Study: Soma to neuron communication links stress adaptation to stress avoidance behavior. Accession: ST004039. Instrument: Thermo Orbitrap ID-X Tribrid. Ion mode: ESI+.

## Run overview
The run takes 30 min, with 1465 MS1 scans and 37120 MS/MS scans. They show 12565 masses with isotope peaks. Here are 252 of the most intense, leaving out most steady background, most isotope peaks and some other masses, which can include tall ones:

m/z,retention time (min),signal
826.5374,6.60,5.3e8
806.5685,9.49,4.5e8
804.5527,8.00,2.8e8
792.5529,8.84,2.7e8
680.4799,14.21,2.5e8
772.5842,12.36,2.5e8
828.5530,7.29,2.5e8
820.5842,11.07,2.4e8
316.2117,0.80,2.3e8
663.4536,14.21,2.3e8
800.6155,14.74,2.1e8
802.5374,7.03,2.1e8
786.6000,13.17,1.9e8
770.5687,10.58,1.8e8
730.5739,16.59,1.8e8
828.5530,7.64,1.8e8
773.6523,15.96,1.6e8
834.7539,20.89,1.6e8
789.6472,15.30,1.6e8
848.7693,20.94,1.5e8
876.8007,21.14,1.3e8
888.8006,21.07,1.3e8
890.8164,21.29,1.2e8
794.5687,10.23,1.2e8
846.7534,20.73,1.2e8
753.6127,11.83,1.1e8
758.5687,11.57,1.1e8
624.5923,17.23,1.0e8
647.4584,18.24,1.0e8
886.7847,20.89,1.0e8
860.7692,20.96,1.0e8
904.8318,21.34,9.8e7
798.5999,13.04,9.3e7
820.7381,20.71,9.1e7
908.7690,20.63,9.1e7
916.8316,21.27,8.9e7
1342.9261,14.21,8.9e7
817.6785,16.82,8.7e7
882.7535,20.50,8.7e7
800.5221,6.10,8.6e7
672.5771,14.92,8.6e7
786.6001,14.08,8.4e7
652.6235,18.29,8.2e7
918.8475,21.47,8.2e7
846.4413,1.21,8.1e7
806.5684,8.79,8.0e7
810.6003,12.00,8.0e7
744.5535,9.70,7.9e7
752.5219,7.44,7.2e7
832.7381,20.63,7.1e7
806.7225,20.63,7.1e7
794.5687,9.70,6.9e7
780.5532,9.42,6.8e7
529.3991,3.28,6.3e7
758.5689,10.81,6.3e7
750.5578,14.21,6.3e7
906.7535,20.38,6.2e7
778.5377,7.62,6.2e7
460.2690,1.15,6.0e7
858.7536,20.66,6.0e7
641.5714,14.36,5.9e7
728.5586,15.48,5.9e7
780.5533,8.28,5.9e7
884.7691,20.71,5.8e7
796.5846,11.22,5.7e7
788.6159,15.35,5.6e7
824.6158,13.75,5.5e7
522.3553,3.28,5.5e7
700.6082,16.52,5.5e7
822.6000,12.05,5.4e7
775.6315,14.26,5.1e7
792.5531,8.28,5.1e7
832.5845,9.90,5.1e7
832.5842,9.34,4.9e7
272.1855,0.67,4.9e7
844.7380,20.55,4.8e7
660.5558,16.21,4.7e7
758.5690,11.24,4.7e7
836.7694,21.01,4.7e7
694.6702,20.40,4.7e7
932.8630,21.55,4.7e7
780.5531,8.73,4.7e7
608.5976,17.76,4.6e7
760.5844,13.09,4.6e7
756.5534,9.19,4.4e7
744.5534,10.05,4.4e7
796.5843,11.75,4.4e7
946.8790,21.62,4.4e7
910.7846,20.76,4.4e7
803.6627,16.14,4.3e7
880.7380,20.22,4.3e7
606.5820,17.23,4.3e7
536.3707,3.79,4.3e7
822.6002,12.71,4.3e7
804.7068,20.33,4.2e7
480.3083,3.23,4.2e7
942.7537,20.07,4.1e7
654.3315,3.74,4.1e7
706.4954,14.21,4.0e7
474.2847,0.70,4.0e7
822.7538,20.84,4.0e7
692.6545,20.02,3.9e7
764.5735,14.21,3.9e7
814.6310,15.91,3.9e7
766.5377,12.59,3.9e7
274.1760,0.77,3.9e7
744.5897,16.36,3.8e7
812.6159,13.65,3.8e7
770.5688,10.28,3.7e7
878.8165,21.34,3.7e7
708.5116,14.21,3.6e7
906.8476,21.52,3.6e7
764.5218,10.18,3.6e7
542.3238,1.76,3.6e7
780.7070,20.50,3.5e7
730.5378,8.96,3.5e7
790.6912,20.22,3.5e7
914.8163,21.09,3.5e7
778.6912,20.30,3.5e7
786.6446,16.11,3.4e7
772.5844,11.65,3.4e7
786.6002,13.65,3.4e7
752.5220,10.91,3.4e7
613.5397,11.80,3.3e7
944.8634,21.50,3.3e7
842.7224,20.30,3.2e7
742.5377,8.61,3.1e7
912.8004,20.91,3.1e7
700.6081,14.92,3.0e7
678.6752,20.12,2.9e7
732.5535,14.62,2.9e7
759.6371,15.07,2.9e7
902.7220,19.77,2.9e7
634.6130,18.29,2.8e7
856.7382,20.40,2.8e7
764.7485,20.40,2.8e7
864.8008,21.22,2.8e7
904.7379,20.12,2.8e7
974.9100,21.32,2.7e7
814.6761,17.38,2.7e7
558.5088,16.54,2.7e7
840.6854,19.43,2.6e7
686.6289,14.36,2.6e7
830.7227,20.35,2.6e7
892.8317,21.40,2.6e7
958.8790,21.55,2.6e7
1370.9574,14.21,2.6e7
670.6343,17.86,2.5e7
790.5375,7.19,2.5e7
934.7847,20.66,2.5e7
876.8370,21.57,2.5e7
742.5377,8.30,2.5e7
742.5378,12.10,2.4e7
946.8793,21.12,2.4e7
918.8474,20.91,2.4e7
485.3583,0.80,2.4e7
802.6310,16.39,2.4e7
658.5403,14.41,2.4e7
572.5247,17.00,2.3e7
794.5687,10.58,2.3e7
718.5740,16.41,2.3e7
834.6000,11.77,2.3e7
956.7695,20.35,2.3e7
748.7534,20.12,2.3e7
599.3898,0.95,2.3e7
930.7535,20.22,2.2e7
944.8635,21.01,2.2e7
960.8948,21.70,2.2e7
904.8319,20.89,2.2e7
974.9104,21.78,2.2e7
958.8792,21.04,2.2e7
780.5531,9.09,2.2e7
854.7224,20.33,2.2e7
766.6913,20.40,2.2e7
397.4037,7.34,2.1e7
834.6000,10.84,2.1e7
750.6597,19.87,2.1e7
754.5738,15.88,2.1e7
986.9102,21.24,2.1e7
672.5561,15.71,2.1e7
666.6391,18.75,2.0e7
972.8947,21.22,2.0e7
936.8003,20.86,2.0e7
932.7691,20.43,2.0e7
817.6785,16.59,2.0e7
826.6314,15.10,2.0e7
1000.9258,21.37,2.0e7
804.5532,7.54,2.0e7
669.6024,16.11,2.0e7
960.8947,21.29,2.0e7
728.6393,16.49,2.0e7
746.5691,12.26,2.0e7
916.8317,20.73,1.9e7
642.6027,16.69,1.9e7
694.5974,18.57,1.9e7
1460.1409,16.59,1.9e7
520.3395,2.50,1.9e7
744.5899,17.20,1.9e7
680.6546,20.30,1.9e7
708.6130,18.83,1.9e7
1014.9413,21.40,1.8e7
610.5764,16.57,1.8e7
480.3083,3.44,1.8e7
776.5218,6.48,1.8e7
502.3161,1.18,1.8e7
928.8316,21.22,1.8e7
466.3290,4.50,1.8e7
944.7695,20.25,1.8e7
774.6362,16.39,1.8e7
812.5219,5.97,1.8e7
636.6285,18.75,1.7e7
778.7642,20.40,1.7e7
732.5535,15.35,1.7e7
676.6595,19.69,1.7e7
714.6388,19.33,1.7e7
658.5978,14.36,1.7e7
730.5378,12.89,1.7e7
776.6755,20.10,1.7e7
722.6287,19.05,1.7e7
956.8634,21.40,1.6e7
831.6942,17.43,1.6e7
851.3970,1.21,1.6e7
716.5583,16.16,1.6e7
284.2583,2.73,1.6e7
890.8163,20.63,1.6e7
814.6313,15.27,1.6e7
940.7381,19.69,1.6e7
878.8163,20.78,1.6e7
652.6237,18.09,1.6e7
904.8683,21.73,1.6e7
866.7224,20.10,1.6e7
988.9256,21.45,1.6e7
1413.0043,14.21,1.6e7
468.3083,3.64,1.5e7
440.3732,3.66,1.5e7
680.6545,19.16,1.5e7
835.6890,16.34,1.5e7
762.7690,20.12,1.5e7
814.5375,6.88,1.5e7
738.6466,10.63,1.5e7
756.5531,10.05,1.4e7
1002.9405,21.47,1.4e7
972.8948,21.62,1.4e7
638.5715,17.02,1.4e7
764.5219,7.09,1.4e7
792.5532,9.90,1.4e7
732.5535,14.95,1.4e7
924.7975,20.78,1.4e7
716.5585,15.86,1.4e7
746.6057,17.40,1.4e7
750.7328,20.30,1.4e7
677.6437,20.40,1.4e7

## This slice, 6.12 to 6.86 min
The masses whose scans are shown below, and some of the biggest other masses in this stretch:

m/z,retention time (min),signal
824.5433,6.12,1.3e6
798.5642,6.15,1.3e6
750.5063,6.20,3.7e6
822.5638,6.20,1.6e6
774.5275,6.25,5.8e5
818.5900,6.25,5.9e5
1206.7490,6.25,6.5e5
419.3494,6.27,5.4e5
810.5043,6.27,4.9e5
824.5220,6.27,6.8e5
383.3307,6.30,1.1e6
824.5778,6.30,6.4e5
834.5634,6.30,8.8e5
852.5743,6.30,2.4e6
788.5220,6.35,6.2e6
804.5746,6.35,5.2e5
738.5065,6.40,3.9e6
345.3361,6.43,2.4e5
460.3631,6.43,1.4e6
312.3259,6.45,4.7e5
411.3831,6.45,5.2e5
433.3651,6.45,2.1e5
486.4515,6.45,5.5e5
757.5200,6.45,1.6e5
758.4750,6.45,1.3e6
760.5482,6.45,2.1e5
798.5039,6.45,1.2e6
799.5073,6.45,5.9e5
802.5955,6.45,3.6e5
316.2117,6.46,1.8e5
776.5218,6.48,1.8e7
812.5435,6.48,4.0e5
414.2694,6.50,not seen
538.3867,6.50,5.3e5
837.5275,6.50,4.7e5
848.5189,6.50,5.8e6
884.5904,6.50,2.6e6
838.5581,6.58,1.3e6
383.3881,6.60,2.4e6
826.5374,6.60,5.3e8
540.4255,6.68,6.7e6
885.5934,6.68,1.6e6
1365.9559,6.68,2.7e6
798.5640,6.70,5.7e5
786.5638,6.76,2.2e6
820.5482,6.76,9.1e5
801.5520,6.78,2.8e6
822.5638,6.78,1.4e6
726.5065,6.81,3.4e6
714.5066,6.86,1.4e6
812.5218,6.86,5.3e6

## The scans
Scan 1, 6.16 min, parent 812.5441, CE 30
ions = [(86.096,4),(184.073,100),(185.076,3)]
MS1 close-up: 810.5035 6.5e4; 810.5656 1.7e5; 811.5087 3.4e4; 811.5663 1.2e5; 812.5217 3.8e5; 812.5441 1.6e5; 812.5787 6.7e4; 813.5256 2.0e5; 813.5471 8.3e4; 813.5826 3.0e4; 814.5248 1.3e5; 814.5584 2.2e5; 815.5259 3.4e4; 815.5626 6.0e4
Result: Tentative composition C44H79NO10P+. Confidence 0.70. The spectrum may be mixed.
Assigned peaks:
- 184.073 C5H15NO4P+

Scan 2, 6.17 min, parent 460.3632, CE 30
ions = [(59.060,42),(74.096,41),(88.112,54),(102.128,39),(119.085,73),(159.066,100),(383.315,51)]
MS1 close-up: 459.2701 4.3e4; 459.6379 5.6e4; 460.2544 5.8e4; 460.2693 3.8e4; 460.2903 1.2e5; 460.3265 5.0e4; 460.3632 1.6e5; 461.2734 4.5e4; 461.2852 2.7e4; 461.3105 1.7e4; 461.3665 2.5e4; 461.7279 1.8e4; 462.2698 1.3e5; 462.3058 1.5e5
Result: The ion is C25H50NO6+. Confidence 0.96.
Assigned peaks:
- 119.085 C9H11+
- 159.066 C7H11O4+
- 383.315 C23H43O4+ loss of C2H7NO2

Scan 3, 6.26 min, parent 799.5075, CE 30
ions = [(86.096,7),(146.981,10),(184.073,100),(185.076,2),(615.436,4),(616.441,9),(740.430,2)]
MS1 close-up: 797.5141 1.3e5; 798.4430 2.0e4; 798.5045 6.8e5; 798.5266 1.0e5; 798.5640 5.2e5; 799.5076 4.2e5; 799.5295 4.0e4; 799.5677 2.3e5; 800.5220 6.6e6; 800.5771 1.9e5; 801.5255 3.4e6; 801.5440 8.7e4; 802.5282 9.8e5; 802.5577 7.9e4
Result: The ion is C44H74NNaO8P+. What was isolated is the M+1 isotope of that ion. Confidence 0.95.

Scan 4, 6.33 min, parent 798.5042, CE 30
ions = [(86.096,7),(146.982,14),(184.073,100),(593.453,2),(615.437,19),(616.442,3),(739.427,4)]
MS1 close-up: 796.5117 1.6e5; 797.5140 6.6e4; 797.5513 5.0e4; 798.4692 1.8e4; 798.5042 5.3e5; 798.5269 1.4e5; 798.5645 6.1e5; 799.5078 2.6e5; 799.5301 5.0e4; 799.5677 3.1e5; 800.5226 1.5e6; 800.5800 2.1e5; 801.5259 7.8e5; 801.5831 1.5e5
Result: The ion is C44H74NNaO8P+. Confidence 0.97.
Assigned peaks:
- 86.096 C5H12N+
- 146.982 C2H5NaO4P+

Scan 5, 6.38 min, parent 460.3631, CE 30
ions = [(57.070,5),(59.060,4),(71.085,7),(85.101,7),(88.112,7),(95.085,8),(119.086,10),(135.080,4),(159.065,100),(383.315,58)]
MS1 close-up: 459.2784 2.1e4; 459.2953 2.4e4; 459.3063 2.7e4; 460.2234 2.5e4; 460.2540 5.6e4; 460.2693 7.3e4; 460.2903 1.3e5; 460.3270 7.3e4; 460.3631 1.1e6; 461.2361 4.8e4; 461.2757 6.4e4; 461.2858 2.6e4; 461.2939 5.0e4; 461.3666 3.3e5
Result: The ion is C25H50NO6+. Confidence 0.99. Class: Glycerolipids.
Assigned peaks:
- 57.070 C4H9+
- 71.085 C5H11+
- 85.101 C6H13+
- 95.085 C7H11+
- 119.086 C9H11+
- 159.065 C7H11O4+
- 383.315 C23H43O4+ loss of C2H7NO2

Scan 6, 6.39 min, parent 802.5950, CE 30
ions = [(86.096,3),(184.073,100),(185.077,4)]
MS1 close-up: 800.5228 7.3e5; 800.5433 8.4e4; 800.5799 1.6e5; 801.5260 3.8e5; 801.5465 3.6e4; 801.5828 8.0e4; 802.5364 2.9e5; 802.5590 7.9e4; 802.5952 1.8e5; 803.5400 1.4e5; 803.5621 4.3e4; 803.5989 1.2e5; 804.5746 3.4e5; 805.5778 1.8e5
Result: Lipid PC 36:2;O (C44H84NO9P, [M+H]+); chains and positions are not fixed. Confidence 0.93.
Assigned peaks:
- 184.073 C5H15NO4P+

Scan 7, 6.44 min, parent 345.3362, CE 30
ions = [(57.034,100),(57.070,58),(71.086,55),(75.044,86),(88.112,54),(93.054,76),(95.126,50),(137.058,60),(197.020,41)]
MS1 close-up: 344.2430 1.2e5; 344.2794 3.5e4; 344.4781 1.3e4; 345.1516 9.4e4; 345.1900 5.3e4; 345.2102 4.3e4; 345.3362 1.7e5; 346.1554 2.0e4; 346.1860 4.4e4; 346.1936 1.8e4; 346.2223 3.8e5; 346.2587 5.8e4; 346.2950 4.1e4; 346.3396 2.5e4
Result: Lipid MG O-18:0 (C21H44O3, [M+H]+); chains and positions are not fixed. Confidence 0.94.
Assigned peaks:
- 57.034 C3H5O+
- 57.070 C4H9+
- 71.086 C5H11+
- 75.044 C3H7O2+
- 93.054 C3H9O3+

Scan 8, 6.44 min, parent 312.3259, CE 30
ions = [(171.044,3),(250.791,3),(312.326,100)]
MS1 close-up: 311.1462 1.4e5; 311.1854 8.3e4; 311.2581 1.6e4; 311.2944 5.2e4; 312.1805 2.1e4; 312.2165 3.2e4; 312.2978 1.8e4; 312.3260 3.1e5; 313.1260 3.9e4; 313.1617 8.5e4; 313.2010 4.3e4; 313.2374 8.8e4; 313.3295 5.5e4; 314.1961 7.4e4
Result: Tentative composition C20H42NO+. This scan alone may not settle the call.

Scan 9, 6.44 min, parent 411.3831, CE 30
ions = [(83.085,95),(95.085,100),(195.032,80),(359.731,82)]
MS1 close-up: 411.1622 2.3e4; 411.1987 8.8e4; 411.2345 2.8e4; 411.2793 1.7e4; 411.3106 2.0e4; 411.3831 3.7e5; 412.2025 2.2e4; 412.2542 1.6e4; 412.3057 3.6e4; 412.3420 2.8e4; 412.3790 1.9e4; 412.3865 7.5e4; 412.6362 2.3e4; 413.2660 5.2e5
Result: Tentative composition C26H51O3+. Confidence 0.52.
Assigned peaks:
- 83.085 C6H11+
- 95.085 C7H11+

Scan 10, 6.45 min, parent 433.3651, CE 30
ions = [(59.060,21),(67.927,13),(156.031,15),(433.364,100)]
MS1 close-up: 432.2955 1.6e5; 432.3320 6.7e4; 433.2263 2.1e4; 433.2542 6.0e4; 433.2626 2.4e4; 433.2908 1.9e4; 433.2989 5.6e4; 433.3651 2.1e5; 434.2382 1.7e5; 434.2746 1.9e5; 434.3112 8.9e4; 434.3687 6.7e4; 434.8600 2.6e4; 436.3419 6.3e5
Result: Tentative composition C26H50NaO3+. Another ion of the same compound would help confirm this.

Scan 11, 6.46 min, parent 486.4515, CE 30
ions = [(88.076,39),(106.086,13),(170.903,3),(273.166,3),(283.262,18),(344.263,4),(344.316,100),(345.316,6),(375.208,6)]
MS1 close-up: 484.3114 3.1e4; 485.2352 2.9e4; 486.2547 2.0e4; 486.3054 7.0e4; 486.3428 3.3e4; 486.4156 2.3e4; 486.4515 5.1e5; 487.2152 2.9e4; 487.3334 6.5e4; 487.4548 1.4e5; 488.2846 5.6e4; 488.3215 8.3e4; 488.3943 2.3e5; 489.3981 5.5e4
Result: Tentative composition C29H60NO4+. Confidence 0.51.
Assigned peaks:
- 88.076 C4H10NO+
- 106.086 C4H12NO2+
- 283.262 C18H35O2+
- 344.316 C20H42NO3+

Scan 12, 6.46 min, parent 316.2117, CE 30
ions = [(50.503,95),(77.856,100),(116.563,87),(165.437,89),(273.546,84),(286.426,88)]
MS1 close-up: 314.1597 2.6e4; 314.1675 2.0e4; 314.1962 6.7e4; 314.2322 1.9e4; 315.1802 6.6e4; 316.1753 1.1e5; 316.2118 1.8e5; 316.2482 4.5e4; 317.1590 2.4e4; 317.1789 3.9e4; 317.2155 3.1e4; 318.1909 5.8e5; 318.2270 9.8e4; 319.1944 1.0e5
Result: The ion is C16H30NO5+. This scan alone may not settle the call. Some main peaks are unassigned, so the spectrum may be mixed.

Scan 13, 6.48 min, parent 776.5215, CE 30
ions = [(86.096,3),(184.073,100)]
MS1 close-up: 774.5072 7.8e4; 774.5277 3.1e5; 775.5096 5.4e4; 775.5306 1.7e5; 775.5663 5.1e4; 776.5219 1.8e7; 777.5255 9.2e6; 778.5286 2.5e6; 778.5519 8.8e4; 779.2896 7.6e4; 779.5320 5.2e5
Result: Ion C44H75NO8P+, likely [M+H]+ of C44H74NO8P; structure open. Confidence 0.98.
Assigned peaks:
- 184.073 C5H15NO4P+

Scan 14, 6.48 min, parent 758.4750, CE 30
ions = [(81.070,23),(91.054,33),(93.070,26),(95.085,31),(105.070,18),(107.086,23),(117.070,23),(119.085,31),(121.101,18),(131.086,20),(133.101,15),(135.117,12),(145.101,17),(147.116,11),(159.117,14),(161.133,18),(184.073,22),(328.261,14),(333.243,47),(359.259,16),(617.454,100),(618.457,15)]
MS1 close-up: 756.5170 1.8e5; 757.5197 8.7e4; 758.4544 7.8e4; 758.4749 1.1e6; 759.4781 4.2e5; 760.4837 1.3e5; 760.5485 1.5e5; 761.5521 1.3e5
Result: The ion is C43H69NO8P+. Confidence 1.00. Class: Glycerophospholipids.
Assigned peaks:
- 81.070 C6H9+
- 91.054 C7H7+
- 93.070 C7H9+
- 95.085 C7H11+
- 105.070 C8H9+
- 107.086 C8H11+
- 117.070 C9H9+
- 119.085 C9H11+
- 121.101 C9H13+
- 131.086 C10H11+
- 133.101 C10H13+
- 135.117 C10H15+
- 145.101 C11H13+
- 147.116 C11H15+
- 159.117 C12H15+
- 161.133 C12H17+
- 184.073 C5H15NO4P+
- 617.454 C41H61O4+

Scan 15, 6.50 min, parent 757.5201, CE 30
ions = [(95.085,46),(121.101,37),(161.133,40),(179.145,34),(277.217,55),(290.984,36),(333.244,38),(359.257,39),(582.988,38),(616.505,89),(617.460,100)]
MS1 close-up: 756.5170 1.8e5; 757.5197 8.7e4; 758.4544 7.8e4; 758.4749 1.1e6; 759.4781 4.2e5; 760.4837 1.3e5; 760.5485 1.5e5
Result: The ion is C41H75NO9P+. Confidence 0.93. Class: Glycerophospholipids. What was isolated is the M+1 isotope of that ion.

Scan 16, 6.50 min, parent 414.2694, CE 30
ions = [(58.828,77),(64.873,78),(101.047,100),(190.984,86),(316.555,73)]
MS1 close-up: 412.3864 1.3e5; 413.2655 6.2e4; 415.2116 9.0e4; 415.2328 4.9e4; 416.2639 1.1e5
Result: Tentative composition C24H38NaO4+. What was isolated is the M+1 isotope of that ion.

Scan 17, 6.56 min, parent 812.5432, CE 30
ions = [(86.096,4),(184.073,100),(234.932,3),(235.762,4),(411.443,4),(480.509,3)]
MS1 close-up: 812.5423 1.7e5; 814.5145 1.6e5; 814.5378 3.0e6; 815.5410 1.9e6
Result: [M+H]+ of C44H78NO10P; a weak lead is CCCCCC=CCC1OC1CCCCCCCC(=O)OCC(COP(=O)([O-])OCC[N+](C)(C)C)OC(=O)CCCCCCCCc1oc(CCC)c(C)c1C or something close to it. Confidence 0.51. Class: Glycerophospholipids.
Assigned peaks:
- 86.096 C5H12N+
- 184.073 C5H15NO4P+

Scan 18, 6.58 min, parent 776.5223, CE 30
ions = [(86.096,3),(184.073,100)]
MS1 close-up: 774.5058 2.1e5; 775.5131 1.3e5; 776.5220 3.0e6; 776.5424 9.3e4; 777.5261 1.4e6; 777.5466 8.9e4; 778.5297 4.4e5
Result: Ion C44H75NO8P+, likely [M+H]+ of C44H74NO8P; structure open. Confidence 0.98.
Assigned peaks:
- 184.073 C5H15NO4P+

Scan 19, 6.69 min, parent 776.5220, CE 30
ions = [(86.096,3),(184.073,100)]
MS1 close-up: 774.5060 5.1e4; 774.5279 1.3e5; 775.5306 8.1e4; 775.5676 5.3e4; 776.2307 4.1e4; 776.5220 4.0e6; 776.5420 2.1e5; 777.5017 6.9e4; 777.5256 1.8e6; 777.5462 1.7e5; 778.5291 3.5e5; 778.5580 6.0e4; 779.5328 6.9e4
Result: Ion C44H75NO8P+, likely [M+H]+ of C44H74NO8P; structure open. Confidence 0.98.
Assigned peaks:
- 184.073 C5H15NO4P+

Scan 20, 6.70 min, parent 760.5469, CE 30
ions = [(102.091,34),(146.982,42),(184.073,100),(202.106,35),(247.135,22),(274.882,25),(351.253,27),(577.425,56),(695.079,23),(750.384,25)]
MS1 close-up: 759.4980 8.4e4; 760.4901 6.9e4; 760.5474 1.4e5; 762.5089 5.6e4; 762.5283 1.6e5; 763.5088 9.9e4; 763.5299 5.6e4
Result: Tentative composition C41H79NO9P+.
Assigned peaks:
- 102.091 C5H12NO+
- 184.073 C5H15NO4P+
- 202.106 C9H16NO4+
- 247.135 C18H17N+•
- 351.253 C21H35O4+

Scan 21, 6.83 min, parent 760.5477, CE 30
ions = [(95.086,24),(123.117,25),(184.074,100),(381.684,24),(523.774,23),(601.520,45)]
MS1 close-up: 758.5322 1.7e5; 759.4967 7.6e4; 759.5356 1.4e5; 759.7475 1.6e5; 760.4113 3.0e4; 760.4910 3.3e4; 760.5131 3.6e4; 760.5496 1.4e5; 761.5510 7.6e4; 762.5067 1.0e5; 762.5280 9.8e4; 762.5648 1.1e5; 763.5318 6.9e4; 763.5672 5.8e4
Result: Ion C41H79NO9P+, likely [M+H]+ of C41H78NO9P; structure open. Confidence 0.75. Class: Glycerophospholipids. This scan alone may not settle the call.
Assigned peaks:
- 95.086 C7H11+
- 123.117 C9H15+
- 184.074 C5H15NO4P+

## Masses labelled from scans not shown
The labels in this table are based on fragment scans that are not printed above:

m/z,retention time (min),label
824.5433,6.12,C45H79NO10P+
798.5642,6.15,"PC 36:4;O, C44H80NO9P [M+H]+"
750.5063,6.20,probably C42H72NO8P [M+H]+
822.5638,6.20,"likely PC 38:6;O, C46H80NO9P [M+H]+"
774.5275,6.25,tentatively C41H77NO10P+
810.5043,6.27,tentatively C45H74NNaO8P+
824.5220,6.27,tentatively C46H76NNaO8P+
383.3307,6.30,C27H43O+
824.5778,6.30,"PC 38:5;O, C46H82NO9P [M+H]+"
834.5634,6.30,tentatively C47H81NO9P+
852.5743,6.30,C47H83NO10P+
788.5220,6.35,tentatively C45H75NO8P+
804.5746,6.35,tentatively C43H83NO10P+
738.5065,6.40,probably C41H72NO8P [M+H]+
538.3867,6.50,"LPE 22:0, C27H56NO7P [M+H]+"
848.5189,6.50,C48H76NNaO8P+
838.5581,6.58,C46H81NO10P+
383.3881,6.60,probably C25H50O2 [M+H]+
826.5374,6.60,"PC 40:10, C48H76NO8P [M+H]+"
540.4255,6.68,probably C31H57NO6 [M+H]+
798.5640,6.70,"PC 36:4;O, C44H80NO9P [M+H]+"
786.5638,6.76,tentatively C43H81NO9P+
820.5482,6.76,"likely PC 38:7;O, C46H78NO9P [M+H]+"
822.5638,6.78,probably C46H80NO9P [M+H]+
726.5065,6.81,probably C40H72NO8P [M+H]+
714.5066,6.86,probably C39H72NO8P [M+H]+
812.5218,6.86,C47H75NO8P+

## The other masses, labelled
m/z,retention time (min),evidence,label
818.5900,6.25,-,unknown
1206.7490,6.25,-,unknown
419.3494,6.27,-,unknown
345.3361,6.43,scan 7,"MG O-18:0, C21H44O3 [M+H]+"
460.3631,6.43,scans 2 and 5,C25H50NO6+
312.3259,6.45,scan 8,tentatively C20H42NO+
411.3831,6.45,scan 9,tentatively C26H51O3+
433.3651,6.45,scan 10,tentatively C26H50NaO3+
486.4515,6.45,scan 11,tentatively C29H60NO4+
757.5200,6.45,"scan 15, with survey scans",probably an isotope peak of 756.5169
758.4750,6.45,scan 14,C43H69NO8P+
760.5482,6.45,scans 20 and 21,probably C41H78NO9P [M+H]+
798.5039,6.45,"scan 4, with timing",probably [M+Na]+ of the molecule that gives 776.5218 (C44H74NO8P)
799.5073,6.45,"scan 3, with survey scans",probably an isotope peak of 798.5039
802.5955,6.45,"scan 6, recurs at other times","PC 36:2;O, C44H84NO9P [M+H]+ (perhaps background, or a peak's tail)"
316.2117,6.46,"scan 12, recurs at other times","probably C16H30NO5+ (the spectrum may be mixed) (perhaps background, or a peak's tail)"
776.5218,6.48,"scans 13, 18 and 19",probably C44H74NO8P [M+H]+
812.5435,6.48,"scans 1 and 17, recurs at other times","tentatively CCCCCC=CCC1OC1CCCCCCCC(=O)OCC(COP(=O)([O-])OCC[N+](C)(C)C)OC(=O)CCCCCCCCc1oc(CCC)c(C)c1C or an isomer, C44H78NO10P [M+H]+ (perhaps background, or a peak's tail)"
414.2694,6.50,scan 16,"perhaps an isotope peak of C24H38NaO4+ (not in the survey scan, so doubtful)"
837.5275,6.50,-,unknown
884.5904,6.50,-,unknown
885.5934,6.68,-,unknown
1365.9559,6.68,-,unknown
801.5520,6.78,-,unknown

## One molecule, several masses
- At 6.48 min, 2 masses probably come from one molecule, C44H74NO8P: 776.5218 [M+H]+ and 798.5039 [M+Na]+.